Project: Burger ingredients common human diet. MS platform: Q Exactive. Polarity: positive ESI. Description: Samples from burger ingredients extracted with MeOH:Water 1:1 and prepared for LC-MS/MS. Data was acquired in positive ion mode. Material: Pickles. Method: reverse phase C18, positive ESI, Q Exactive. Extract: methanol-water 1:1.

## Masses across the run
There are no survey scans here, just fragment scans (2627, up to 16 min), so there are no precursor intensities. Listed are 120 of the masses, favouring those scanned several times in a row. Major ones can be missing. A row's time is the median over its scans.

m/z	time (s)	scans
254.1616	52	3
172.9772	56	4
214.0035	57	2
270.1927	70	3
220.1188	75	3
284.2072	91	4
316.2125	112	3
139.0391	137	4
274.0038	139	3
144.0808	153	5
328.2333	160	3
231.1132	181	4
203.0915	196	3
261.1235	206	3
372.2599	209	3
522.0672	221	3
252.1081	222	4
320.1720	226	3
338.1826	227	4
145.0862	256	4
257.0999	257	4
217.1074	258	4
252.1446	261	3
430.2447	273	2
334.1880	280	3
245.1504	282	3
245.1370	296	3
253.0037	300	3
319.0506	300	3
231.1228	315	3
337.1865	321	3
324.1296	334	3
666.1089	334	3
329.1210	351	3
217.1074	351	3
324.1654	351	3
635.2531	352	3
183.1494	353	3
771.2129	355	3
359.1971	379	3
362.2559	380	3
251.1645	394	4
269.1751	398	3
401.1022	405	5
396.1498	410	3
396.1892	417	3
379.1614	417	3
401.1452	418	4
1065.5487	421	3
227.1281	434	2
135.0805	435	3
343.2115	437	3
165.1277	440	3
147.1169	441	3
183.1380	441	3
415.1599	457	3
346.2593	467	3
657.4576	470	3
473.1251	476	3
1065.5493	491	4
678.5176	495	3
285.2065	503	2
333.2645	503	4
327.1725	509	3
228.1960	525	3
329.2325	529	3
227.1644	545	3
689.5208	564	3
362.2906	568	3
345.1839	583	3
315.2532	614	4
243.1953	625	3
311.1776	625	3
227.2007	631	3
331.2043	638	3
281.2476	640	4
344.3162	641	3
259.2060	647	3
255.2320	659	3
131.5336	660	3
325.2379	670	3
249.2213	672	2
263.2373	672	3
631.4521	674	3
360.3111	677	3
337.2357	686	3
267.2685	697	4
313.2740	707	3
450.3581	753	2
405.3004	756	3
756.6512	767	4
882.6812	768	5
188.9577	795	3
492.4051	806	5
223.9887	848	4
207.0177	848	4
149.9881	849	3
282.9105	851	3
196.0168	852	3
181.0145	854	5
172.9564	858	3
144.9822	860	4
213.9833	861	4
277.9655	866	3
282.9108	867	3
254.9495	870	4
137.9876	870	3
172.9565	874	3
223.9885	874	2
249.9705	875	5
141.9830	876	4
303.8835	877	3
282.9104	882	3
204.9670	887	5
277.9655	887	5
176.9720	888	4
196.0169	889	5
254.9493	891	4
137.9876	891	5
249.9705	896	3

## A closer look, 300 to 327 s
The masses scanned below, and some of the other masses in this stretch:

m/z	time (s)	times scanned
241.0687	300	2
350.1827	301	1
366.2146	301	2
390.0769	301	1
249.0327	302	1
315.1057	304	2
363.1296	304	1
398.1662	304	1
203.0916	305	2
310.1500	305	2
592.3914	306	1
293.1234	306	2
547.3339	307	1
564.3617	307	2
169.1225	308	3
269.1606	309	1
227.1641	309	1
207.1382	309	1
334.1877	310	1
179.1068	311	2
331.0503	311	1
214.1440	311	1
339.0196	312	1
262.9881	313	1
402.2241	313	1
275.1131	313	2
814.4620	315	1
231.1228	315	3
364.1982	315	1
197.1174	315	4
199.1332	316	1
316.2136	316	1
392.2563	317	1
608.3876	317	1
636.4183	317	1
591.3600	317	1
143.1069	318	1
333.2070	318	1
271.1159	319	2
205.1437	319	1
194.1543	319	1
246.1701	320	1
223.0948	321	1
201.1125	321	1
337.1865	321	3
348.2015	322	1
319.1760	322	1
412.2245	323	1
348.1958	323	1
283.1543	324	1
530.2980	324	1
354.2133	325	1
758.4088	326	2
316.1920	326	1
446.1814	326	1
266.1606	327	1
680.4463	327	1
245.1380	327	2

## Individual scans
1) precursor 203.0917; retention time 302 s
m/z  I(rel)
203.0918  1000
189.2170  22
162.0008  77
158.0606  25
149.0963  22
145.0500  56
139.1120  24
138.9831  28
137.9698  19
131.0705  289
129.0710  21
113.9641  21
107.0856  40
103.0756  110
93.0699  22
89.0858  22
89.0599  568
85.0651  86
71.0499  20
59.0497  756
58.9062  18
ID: Formula candidates: C9H15O5+, score 0.74. If C9H15O5+: assigned ions: 145.0500 C6H9O4+, 131.0705 C6H11O3+, 107.0856 C8H11+, 103.0756 C5H11O2+, 89.0599 C4H9O2+, 85.0651 C5H9O+, 59.0497 C3H7O+.

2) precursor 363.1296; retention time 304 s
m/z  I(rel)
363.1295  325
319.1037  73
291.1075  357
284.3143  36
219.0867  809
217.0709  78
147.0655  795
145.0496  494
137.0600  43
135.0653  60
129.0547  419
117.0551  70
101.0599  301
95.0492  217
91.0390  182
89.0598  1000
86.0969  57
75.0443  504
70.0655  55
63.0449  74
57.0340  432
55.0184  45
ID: Best ion formula, uncertain: C15H23O10+.
Ranked candidates:
  CC1OC(=O)C(C)OC(=O)C(C)OC(=O)C(C)OC(=O)C(C(C)O)O1 as [M+H]+ (in silico) (7%)
  CC(O)C(=O)OCC(COC(=O)C(C)OC(=O)C(C)O)OC(=O)C(C)O as [M+H-H2O]+ (5%)
  CC1OC(=O)C(C)OC(=O)C(C)OC(O)C(C)OC(=O)C(C)OC1=O as [M+H]+ (in silico) (5%)
  none of these (83%)
Peak formulas, by exact mass:
  363.1295 = C15H23O10+ (precursor)
  319.1037 = C13H19O9+ (C2H4O lost)
  291.1075 = C12H19O8+ (C3H4O2 lost)
  219.0867 = C9H15O6+ (C6H8O4 lost)
  217.0709 = C9H13O6+ (C6H10O4 lost)
  147.0655 = C6H11O4+
  145.0496 = C6H9O4+
  137.0600 = C8H9O2+
  135.0653 = C5H11O4+
  129.0547 = C6H9O3+
  117.0551 = C5H9O3+
  101.0599 = C5H9O2+
  95.0492 = C6H7O+
  91.0390 = C3H7O3+
  89.0598 = C4H9O2+
  75.0443 = C3H7O2+
  63.0449 = C2H7O2+
  57.0340 = C3H5O+
  55.0184 = C3H3O+

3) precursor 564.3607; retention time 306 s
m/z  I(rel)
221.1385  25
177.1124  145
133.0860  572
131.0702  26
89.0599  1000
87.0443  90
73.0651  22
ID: Putatively dodecaethylene glycol (C24H50O13, [M+NH4]+): OCCOCCOCCOCCOCCOCCOCCOCCOCCOCCOCCOCCO.
Peak formulas, by exact mass:
  221.1385 = C10H21O5+ (piece *CCOCCOCCOCCOCCO)
  177.1124 = C8H17O4+ (piece *CCOCCOCCOCCO)
  131.0702 = C6H11O3+
  89.0599 = C4H9O2+ (piece *CCOCCO)
  87.0443 = C4H7O2+
  73.0651 = C4H9O+

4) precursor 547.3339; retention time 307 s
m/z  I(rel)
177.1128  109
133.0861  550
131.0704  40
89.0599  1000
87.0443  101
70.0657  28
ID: Appears at about the same time as scan 3, and together they fit one molecule, C24H50O13, as [M+NH4]+ there and [M+H]+ here. [M+H]+ of C24H50O13, probably dodecaethylene glycol, OCCOCCOCCOCCOCCOCCOCCOCCOCCOCCOCCOCCO.
Ranked candidates for C24H50O13 [M+H]+:
  dodecaethylene glycol, OCCOCCOCCOCCOCCOCCOCCOCCOCCOCCOCCOCCO (84%)
  none of these (16%)
Peak formulas, by exact mass:
  177.1128 = C8H17O4+ (piece *CCOCCOCCOCCO)
  89.0599 = C4H9O2+ (piece *CCOCCO)
  87.0443 = C4H7O2+

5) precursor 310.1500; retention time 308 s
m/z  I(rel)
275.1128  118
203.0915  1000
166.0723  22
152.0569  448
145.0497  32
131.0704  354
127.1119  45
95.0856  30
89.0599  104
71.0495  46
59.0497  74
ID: C12H24NO8+; most likely C12H20O8 as [M+NH4]+. No structure assigned.
Peak formulas, by exact mass:
  275.1128 = C12H19O7+ (H2O + NH3 lost)
  203.0915 = C9H15O5+ (C3H9NO3 lost)
  131.0704 = C6H11O3+ (C6H13NO5 lost)
  127.1119 = C8H15O+ (C4H9NO7 lost)
  89.0599 = C4H9O2+
  71.0495 = C4H7O+
  59.0497 = C3H7O+

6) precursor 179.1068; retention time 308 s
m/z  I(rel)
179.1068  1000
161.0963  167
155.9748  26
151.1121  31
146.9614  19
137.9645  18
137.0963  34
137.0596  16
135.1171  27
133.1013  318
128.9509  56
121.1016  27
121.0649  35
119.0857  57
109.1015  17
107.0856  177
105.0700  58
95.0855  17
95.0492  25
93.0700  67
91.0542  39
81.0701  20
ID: Ion formula C11H15O2+; adduct and structure open. Possibly formed in the source.
Peak formulas, by exact mass:
  179.1068 = C11H15O2+ (precursor)
  161.0963 = C11H13O+ (H2O lost)
  151.1121 = C10H15O+ (CO lost)
  137.0963 = C9H13O+ (C2H2O lost)
  137.0596 = C8H9O2+ (C3H6 lost)
  121.0649 = C8H9O+ (C3H6O lost)
  119.0857 = C9H11+ (C2H4O2 lost)
  109.1015 = C8H13+ (C3H2O2 lost)
  107.0856 = C8H11+ (C3H4O2 lost)
  105.0700 = C8H9+ (C3H6O2 lost)
  95.0855 = C7H11+ (C4H4O2 lost)
  95.0492 = C6H7O+ (C5H8O lost)
  93.0700 = C7H9+ (C4H6O2 lost)
  91.0542 = C7H7+ (C4H8O2 lost)
  81.0701 = C6H9+ (C5H6O2 lost)

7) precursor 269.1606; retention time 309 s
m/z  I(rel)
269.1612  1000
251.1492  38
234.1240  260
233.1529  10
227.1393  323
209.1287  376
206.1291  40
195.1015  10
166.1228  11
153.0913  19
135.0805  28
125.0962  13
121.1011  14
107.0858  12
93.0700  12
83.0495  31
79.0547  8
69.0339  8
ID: Formula candidates: C12H21N4O3+, score 0.80. The first would be C12H20N4O3 as [M+H]+. If C12H21N4O3+: fragments: 234.1240 C12H16N3O2+, 227.1393 C11H19N2O3+, 209.1287 C11H17N2O2+, 206.1291 C11H16N3O+, 153.0913 C9H13O2+, 135.0805 C9H11O+, 83.0495 C5H7O+. Precursor loses H2O to 251.1492, H2O + NH3 to 234.1240.

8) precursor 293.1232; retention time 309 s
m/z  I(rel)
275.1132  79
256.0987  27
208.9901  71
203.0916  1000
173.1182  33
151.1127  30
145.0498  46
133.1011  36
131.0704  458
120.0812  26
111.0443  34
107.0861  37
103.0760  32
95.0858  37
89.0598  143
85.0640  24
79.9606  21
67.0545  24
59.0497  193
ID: Comes out with scan 5, and together they fit one molecule, C12H20O8, as [M+NH4]+ there and [M+H]+ here. So this ion is probably C12H21O8+.
Peak formulas, by exact mass:
  275.1132 = C12H19O7+ (H2O lost)
  203.0916 = C9H15O5+ (C3H6O3 lost)
  145.0498 = C6H9O4+ (C6H12O4 lost)
  131.0704 = C6H11O3+ (C6H10O5 lost)
  89.0598 = C4H9O2+
  59.0497 = C3H7O+

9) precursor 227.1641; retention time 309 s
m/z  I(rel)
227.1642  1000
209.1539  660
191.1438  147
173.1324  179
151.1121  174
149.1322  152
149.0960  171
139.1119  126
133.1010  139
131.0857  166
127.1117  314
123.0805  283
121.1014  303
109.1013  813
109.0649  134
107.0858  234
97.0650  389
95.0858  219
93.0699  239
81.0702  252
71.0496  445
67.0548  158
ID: Ion formula C13H23O3+; adduct and structure open.
Peak formulas, by exact mass:
  227.1642 = C13H23O3+ (precursor)
  209.1539 = C13H21O2+ (H2O lost)
  191.1438 = C13H19O+ (2 H2O lost)
  173.1324 = C13H17+ (3 H2O lost)
  151.1121 = C10H15O+ (C3H8O2 lost)
  149.1322 = C11H17+ (C2H6O3 lost)
  149.0960 = C10H13O+
  139.1119 = C9H15O+ (C4H8O2 lost)
  131.0857 = C10H11+
  127.1117 = C8H15O+ (C5H8O2 lost)
  123.0805 = C8H11O+ (C5H12O2 lost)
  109.1013 = C8H13+ (C5H10O3 lost)
  109.0649 = C7H9O+ (C6H14O2 lost)
  107.0858 = C8H11+ (C5H12O3 lost)
  97.0650 = C6H9O+ (C7H14O2 lost)
  95.0858 = C7H11+ (C6H12O3 lost)
  93.0699 = C7H9+ (C6H14O3 lost)
  81.0702 = C6H9+ (C7H14O3 lost)
  71.0496 = C4H7O+ (C9H16O2 lost)
  67.0548 = C5H7+ (C8H16O3 lost)

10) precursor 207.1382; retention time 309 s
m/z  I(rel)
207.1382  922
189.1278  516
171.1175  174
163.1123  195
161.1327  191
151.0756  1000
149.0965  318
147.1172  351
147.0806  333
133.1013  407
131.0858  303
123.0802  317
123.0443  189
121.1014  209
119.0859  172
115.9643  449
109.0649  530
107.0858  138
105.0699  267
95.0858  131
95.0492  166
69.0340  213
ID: Ion formula C13H19O2+; adduct and structure open.
Peak formulas, by exact mass:
  207.1382 = C13H19O2+ (precursor)
  189.1278 = C13H17O+ (H2O lost)
  171.1175 = C13H15+ (2 H2O lost)
  163.1123 = C11H15O+ (C2H4O lost)
  161.1327 = C12H17+ (CH2O2 lost)
  151.0756 = C9H11O2+ (C4H8 lost)
  149.0965 = C10H13O+ (C3H6O lost)
  147.1172 = C11H15+ (C2H4O2 lost)
  147.0806 = C10H11O+ (C3H8O lost)
  131.0858 = C10H11+ (C3H8O2 lost)
  123.0802 = C8H11O+ (C5H8O lost)
  123.0443 = C7H7O2+ (C6H12 lost)
  119.0859 = C9H11+ (C4H8O2 lost)
  109.0649 = C7H9O+ (C6H10O lost)
  107.0858 = C8H11+ (C5H8O2 lost)
  105.0699 = C8H9+ (C5H10O2 lost)
  95.0858 = C7H11+ (C6H8O2 lost)
  95.0492 = C6H7O+ (C7H12O lost)
  69.0340 = C4H5O+ (C9H14O lost)

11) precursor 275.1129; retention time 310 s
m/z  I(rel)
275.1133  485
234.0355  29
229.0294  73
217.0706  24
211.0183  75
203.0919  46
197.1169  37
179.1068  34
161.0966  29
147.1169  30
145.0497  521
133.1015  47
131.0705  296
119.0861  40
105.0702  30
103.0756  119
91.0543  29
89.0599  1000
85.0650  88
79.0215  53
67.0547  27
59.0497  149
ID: C12H19O7+; most likely C12H18O7 as [M+H]+. No structure assigned.
Ranked candidates for C12H18O7 [M+H]+:
  CC1COC(C)C(=O)OC(C)C(=O)OC(C)C(=O)O1 (in silico) (15%)
  none of these (85%)
Peak formulas, by exact mass:
  275.1133 = C12H19O7+ (precursor)
  203.0919 = C9H15O5+ (C3H4O2 lost)
  145.0497 = C6H9O4+ (C6H10O3 lost)
  131.0705 = C6H11O3+ (C6H8O4 lost)
  103.0756 = C5H11O2+ (C7H8O5 lost)
  89.0599 = C4H9O2+ (C8H10O5 lost)
  85.0650 = C5H9O+ (C7H10O6 lost)
  59.0497 = C3H7O+

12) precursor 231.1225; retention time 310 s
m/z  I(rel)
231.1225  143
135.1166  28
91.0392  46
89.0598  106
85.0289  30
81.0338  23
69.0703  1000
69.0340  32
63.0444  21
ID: Ion formula C11H19O5+; adduct and structure open.
Peak formulas, by exact mass:
  231.1225 = C11H19O5+ (precursor)
  91.0392 = C3H7O3+ (C8H12O2 lost)
  89.0598 = C4H9O2+ (C7H10O3 lost)
  69.0703 = C5H9+ (C6H10O5 lost)

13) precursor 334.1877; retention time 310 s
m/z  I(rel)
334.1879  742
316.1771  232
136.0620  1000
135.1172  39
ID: C16H24N5O3+; most likely C16H23N5O3 as [M+H]+. No structure assigned.
Ranked candidates for C16H23N5O3 [M+H]+:
  O=C(O)CCCCCCCCCC(=O)Nc1ncnc2nc[nH]c12 (in silico) (22%)
  none of these (78%)
Peak formulas, by exact mass:
  334.1879 = C16H24N5O3+ (precursor)
  316.1771 = C16H22N5O2+ (H2O lost)
  136.0620 = C5H6N5+ (C11H18O3 lost)

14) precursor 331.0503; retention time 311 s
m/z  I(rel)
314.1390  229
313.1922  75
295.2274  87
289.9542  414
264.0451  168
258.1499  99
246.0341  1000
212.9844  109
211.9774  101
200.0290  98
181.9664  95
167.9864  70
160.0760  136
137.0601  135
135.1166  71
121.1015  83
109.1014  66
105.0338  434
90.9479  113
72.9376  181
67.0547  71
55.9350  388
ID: Low-mass fragments fit 137.0601 C8H9O2+, 109.1014 C8H13+, 67.0547 C5H7+.

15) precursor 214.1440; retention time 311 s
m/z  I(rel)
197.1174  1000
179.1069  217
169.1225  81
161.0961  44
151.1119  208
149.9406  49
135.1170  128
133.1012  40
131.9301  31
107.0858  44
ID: [M+NH4]+ of C11H16O3, probably Loliolide, CC1(C)CC(O)CC2(C)OC(=O)C=C12.
Ranked candidates for C11H16O3 [M+NH4]+:
  Loliolide, CC1(C)CC(O)CC2(C)OC(=O)C=C12 (75%)
  8-hydroxy-5,5-dimethyl-4-oxatricyclo[5.2.1.02,6]decan-3-one, CC1(C)OC(=O)C2C3CC(O)C(C3)C21 (7%)
  none of these (18%)
Peak formulas, by exact mass:
  197.1174 = C11H17O3+ (NH3 lost)
  179.1069 = C11H15O2+ (H2O + NH3 lost)
  169.1225 = C10H17O2+ (CH3NO lost)
  161.0961 = C11H13O+ (2 H2O + NH3 lost)
  151.1119 = C10H15O+ (CH5NO2 lost)
  107.0858 = C8H11+ (C3H9NO3 lost)

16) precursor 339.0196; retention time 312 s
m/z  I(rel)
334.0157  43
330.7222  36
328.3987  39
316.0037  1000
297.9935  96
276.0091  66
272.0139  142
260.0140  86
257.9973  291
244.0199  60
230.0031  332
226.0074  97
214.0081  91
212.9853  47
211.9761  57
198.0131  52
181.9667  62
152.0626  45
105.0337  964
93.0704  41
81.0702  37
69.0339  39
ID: Probably not a sample metabolite as such: iron adduct ion, FeC16H13NO4+.

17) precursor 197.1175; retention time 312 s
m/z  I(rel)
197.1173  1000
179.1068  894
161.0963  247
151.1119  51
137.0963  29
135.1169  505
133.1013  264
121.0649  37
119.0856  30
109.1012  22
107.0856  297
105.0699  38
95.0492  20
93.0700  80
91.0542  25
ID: [M+H]+ of Loliolide (C11H16O3); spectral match. CC1(C)CC(O)CC2(C)OC(=O)C=C12.
Peak formulas, by exact mass:
  197.1173 = C11H17O3+ (precursor)
  179.1068 = C11H15O2+ (H2O lost)
  161.0963 = C11H13O+ (2 H2O lost)
  151.1119 = C10H15O+ (CH2O2 lost)
  137.0963 = C9H13O+ (C2H4O2 lost)
  121.0649 = C8H9O+ (C3H8O2 lost)
  119.0856 = C9H11+ (C2H6O3 lost)
  109.1012 = C8H13+ (C3H4O3 lost)
  107.0856 = C8H11+ (C3H6O3 lost)
  105.0699 = C8H9+ (C3H8O3 lost)
  95.0492 = C6H7O+ (C5H10O2 lost)
  93.0700 = C7H9+ (C4H8O3 lost)
  91.0542 = C7H7+ (C4H10O3 lost)

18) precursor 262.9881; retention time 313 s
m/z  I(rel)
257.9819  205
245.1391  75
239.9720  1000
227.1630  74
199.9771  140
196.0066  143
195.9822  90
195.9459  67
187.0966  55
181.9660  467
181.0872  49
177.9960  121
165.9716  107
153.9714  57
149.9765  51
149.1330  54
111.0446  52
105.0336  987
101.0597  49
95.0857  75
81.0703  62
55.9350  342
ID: Reads as inorganic or metal-containing ion.

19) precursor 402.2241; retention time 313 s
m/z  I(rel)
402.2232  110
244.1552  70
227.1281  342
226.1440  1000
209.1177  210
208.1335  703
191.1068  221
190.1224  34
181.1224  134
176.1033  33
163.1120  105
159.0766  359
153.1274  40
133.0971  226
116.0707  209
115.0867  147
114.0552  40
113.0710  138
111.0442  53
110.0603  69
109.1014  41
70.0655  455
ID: Formula candidates: C18H32N3O7+, score 0.67. The first would be C18H31N3O7 as [M+H]+. If C18H32N3O7+: fragment formulas: 244.1552 C12H22NO4+, 227.1281 C12H19O4+, 226.1440 C12H20NO3+, 209.1177 C12H17O3+, 208.1335 C12H18NO2+, 191.1068 C12H15O2+, 181.1224 C11H17O2+, 163.1120 C11H15O+, 159.0766 C6H11N2O3+, 153.1274 C10H17O+, 116.0707 C5H10NO2+, 115.0867 C5H11N2O+, 114.0552 C5H8NO2+, 113.0710 C5H9N2O+, 111.0442 C6H7O2+, 110.0603 C6H8NO+, 109.1014 C8H13+, 70.0655 C4H8N+.

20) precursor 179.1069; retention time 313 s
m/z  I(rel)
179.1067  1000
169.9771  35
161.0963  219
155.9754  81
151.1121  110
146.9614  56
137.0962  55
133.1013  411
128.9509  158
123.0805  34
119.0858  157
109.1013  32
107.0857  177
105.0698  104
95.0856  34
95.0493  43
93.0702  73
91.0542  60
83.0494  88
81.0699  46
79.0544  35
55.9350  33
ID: Ion formula C11H15O2+; adduct and structure open. Possibly formed in the source.
Peak formulas, by exact mass:
  179.1067 = C11H15O2+ (precursor)
  161.0963 = C11H13O+ (H2O lost)
  151.1121 = C10H15O+ (CO lost)
  137.0962 = C9H13O+ (C2H2O lost)
  123.0805 = C8H11O+ (C3H4O lost)
  119.0858 = C9H11+ (C2H4O2 lost)
  109.1013 = C8H13+ (C3H2O2 lost)
  107.0857 = C8H11+ (C3H4O2 lost)
  105.0698 = C8H9+ (C3H6O2 lost)
  95.0856 = C7H11+ (C4H4O2 lost)
  95.0493 = C6H7O+ (C5H8O lost)
  93.0702 = C7H9+ (C4H6O2 lost)
  91.0542 = C7H7+ (C4H8O2 lost)
  83.0494 = C5H7O+ (C6H8O lost)
  81.0699 = C6H9+ (C5H6O2 lost)
  79.0544 = C6H7+ (C5H8O2 lost)

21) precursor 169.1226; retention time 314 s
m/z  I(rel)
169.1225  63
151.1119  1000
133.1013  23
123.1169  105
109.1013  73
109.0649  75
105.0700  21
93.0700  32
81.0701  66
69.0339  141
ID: C10H17O2+; most likely C10H16O2 as [M+H]+. No structure assigned.
Ranked candidates for C10H16O2 [M+H]+:
  CC1=CC(=O)C(O)C(C)CC1C (6%)
  5-(2-hydroxypropan-2-yl)-3-methylcyclohex-2-en-1-one, CC1=CC(=O)CC(C(C)(C)O)C1 (5%)
  8-Hydroxycarvotanacetone, CC1=CCC(C(C)(C)O)CC1=O (4%)
  CC1=CC(O)C(C(C)C)CC1=O (4%)
  none of these (81%)
Peak formulas, by exact mass:
  169.1225 = C10H17O2+ (precursor)
  151.1119 = C10H15O+ (H2O lost)
  123.1169 = C9H15+ (CH2O2 lost)
  109.1013 = C8H13+ (C2H4O2 lost)
  109.0649 = C7H9O+ (C3H8O lost)
  81.0701 = C6H9+ (C4H8O2 lost)
  69.0339 = C4H5O+ (C6H12O lost)

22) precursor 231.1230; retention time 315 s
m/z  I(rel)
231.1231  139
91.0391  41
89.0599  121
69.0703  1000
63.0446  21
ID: Ion formula C11H19O5+; adduct and structure open.
Peak formulas, by exact mass:
  231.1231 = C11H19O5+ (precursor)
  91.0391 = C3H7O3+ (C8H12O2 lost)
  89.0599 = C4H9O2+ (C7H10O3 lost)
  69.0703 = C5H9+ (C6H10O5 lost)

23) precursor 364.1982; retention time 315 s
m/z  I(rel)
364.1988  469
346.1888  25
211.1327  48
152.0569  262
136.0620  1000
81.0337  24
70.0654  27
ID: C17H26N5O4+; most likely C17H25N5O4 as [M+H]+. No structure assigned.
Peak formulas, by exact mass:
  364.1988 = C17H26N5O4+ (precursor)
  211.1327 = C12H19O3+ (C5H7N5O lost)
  152.0569 = C5H6N5O+
  136.0620 = C5H6N5+

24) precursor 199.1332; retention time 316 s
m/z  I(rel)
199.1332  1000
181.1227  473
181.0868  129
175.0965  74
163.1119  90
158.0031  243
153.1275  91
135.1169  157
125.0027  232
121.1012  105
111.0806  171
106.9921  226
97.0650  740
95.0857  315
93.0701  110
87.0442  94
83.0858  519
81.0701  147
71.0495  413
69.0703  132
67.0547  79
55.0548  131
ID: Ion formula C11H19O3+; adduct and structure open.
Peak formulas, by exact mass:
  199.1332 = C11H19O3+ (precursor)
  181.1227 = C11H17O2+ (H2O lost)
  163.1119 = C11H15O+ (2 H2O lost)
  153.1275 = C10H17O+ (CH2O2 lost)
  111.0806 = C7H11O+ (C4H8O2 lost)
  97.0650 = C6H9O+ (C5H10O2 lost)
  95.0857 = C7H11+ (C4H8O3 lost)
  93.0701 = C7H9+ (C4H10O3 lost)
  87.0442 = C4H7O2+ (C7H12O lost)
  83.0858 = C6H11+ (C5H8O3 lost)
  81.0701 = C6H9+ (C5H10O3 lost)
  71.0495 = C4H7O+ (C7H12O2 lost)
  69.0703 = C5H9+ (C6H10O3 lost)
  67.0547 = C5H7+ (C6H12O3 lost)
  55.0548 = C4H7+ (C7H12O3 lost)

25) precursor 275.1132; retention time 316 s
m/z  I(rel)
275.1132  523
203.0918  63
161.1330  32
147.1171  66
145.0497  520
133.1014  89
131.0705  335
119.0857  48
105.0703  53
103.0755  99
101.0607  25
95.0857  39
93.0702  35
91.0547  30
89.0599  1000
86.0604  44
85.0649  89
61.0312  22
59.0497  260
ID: C12H19O7+; most likely C12H18O7 as [M+H]+. No structure assigned.
Ranked candidates for C12H18O7 [M+H]+:
  CC1COC(C)C(=O)OC(C)C(=O)OC(C)C(=O)O1 (in silico) (15%)
  none of these (85%)
Peak formulas, by exact mass:
  275.1132 = C12H19O7+ (precursor)
  203.0918 = C9H15O5+ (C3H4O2 lost)
  145.0497 = C6H9O4+ (C6H10O3 lost)
  131.0705 = C6H11O3+ (C6H8O4 lost)
  119.0857 = C9H11+ (C3H8O7 lost)
  105.0703 = C8H9+ (C4H10O7 lost)
  103.0755 = C5H11O2+ (C7H8O5 lost)
  89.0599 = C4H9O2+ (C8H10O5 lost)
  85.0649 = C5H9O+ (C7H10O6 lost)
  59.0497 = C3H7O+

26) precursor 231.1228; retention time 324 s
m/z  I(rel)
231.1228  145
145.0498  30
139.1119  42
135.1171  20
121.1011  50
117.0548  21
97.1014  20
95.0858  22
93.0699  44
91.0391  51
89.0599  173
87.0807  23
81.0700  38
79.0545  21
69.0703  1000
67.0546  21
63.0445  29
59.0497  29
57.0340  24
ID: Ion formula C11H19O5+; adduct and structure open.
Peak formulas, by exact mass:
  231.1228 = C11H19O5+ (precursor)
  139.1119 = C9H15O+ (C2H4O4 lost)
  93.0699 = C7H9+ (C4H10O5 lost)
  91.0391 = C3H7O3+ (C8H12O2 lost)
  89.0599 = C4H9O2+ (C7H10O3 lost)
  69.0703 = C5H9+ (C6H10O5 lost)

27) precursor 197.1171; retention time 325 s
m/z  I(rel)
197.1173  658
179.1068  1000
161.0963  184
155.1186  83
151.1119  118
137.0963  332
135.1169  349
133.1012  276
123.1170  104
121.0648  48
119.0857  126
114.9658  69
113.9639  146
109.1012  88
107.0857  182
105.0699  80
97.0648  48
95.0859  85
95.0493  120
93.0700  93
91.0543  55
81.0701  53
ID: Tentative: Loliolide (C11H16O3, [M+H]+), CC1(C)CC(O)CC2(C)OC(=O)C=C12, or a close isomer.
Peak formulas, by exact mass:
  197.1173 = C11H17O3+ (precursor)
  179.1068 = C11H15O2+ (H2O lost)
  161.0963 = C11H13O+ (2 H2O lost)
  151.1119 = C10H15O+ (CH2O2 lost)
  137.0963 = C9H13O+ (C2H4O2 lost)
  123.1170 = C9H15+ (C2H2O3 lost)
  121.0648 = C8H9O+ (C3H8O2 lost)
  119.0857 = C9H11+ (C2H6O3 lost)
  109.1012 = C8H13+ (C3H4O3 lost)
  107.0857 = C8H11+ (C3H6O3 lost)
  105.0699 = C8H9+ (C3H8O3 lost)
  95.0859 = C7H11+ (C4H6O3 lost)
  95.0493 = C6H7O+ (C5H10O2 lost)
  93.0700 = C7H9+ (C4H8O3 lost)
  91.0543 = C7H7+ (C4H10O3 lost)
  81.0701 = C6H9+ (C5H8O3 lost)

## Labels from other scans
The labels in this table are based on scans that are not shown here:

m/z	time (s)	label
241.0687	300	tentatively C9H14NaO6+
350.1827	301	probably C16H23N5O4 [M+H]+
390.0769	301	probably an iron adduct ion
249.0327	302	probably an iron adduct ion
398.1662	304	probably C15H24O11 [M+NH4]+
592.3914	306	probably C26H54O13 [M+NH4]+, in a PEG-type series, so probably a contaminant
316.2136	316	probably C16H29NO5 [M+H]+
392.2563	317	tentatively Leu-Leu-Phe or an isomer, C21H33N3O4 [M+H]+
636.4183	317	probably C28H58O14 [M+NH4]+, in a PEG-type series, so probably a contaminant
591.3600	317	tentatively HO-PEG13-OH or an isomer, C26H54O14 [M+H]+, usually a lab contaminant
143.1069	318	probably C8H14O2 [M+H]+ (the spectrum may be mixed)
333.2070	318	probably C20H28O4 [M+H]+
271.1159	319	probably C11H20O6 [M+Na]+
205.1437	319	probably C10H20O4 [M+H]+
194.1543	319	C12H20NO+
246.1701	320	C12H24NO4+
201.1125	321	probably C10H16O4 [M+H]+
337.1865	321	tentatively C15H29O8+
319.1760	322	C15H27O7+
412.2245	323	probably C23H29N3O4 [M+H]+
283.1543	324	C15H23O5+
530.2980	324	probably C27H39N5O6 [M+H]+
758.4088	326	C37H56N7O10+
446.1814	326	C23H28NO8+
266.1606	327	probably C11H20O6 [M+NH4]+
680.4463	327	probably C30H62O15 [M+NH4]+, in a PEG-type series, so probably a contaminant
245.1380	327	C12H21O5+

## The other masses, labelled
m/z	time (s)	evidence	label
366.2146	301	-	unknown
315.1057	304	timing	probably [M+Na]+ of the molecule that gives 293.1234 (C12H20O8)
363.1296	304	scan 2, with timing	probably [M+H-H2O]+ of the molecule that gives 398.1662 (C15H24O11)
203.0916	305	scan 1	unknown
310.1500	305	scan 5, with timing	probably [M+NH4]+ of the molecule that gives 293.1234 (C12H20O8)
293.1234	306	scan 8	probably C12H20O8 [M+H]+
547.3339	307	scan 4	likely dodecaethylene glycol, C24H50O13 [M+H]+, usually a lab contaminant
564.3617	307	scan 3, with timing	probably [M+NH4]+ of the molecule that gives 547.3339 (likely dodecaethylene glycol), usually a lab contaminant
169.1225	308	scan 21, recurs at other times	probably C10H16O2 [M+H]+ (perhaps background, or a peak's tail)
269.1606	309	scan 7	unknown
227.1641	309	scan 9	C13H23O3+
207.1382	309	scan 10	C13H19O2+
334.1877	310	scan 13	probably C16H23N5O3 [M+H]+
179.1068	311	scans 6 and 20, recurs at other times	C11H15O2+ (perhaps background, or a peak's tail)
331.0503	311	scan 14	unknown
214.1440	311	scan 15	likely Loliolide, C11H16O3 [M+NH4]+
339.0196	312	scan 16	probably an iron adduct ion
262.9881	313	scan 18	probably an inorganic or metal-containing ion
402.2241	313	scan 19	unknown
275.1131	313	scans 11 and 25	probably C12H18O7 [M+H]+
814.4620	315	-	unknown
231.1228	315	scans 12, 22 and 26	C11H19O5+
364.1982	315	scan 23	probably C17H25N5O4 [M+H]+
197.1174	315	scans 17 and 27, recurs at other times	putatively Loliolide, C11H16O3 [M+H]+ (perhaps background, or a peak's tail)
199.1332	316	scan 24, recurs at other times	C11H19O3+ (perhaps background, or a peak's tail)
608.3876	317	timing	probably [M+NH4]+ of the molecule that gives 591.3600 (tentatively HO-PEG13-OH or an isomer), usually a lab contaminant
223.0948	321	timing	probably [M+Na]+ of the molecule that gives 201.1125 (C10H16O4)
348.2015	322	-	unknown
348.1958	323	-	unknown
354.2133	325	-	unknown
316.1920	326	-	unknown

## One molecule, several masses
- At 304 s, 2 masses probably come from one molecule, C15H24O11: 398.1662 [M+NH4]+ and 363.1296 [M+H-H2O]+.
- At 306 s, 3 masses probably come from one molecule, C12H20O8: 293.1234 [M+H]+, 315.1057 [M+Na]+ and 310.1500 [M+NH4]+.
- At 307 s, 2 masses probably come from one molecule, likely dodecaethylene glycol (C24H50O13), usually a lab contaminant: 547.3339 [M+H]+ and 564.3617 [M+NH4]+.
- At 317 s, 2 masses probably come from one molecule, tentatively HO-PEG13-OH or an isomer (C26H54O14), usually a lab contaminant: 591.3600 [M+H]+ and 608.3876 [M+NH4]+.
- At 321 s, 2 masses probably come from one molecule, C10H16O4: 201.1125 [M+H]+ and 223.0948 [M+Na]+.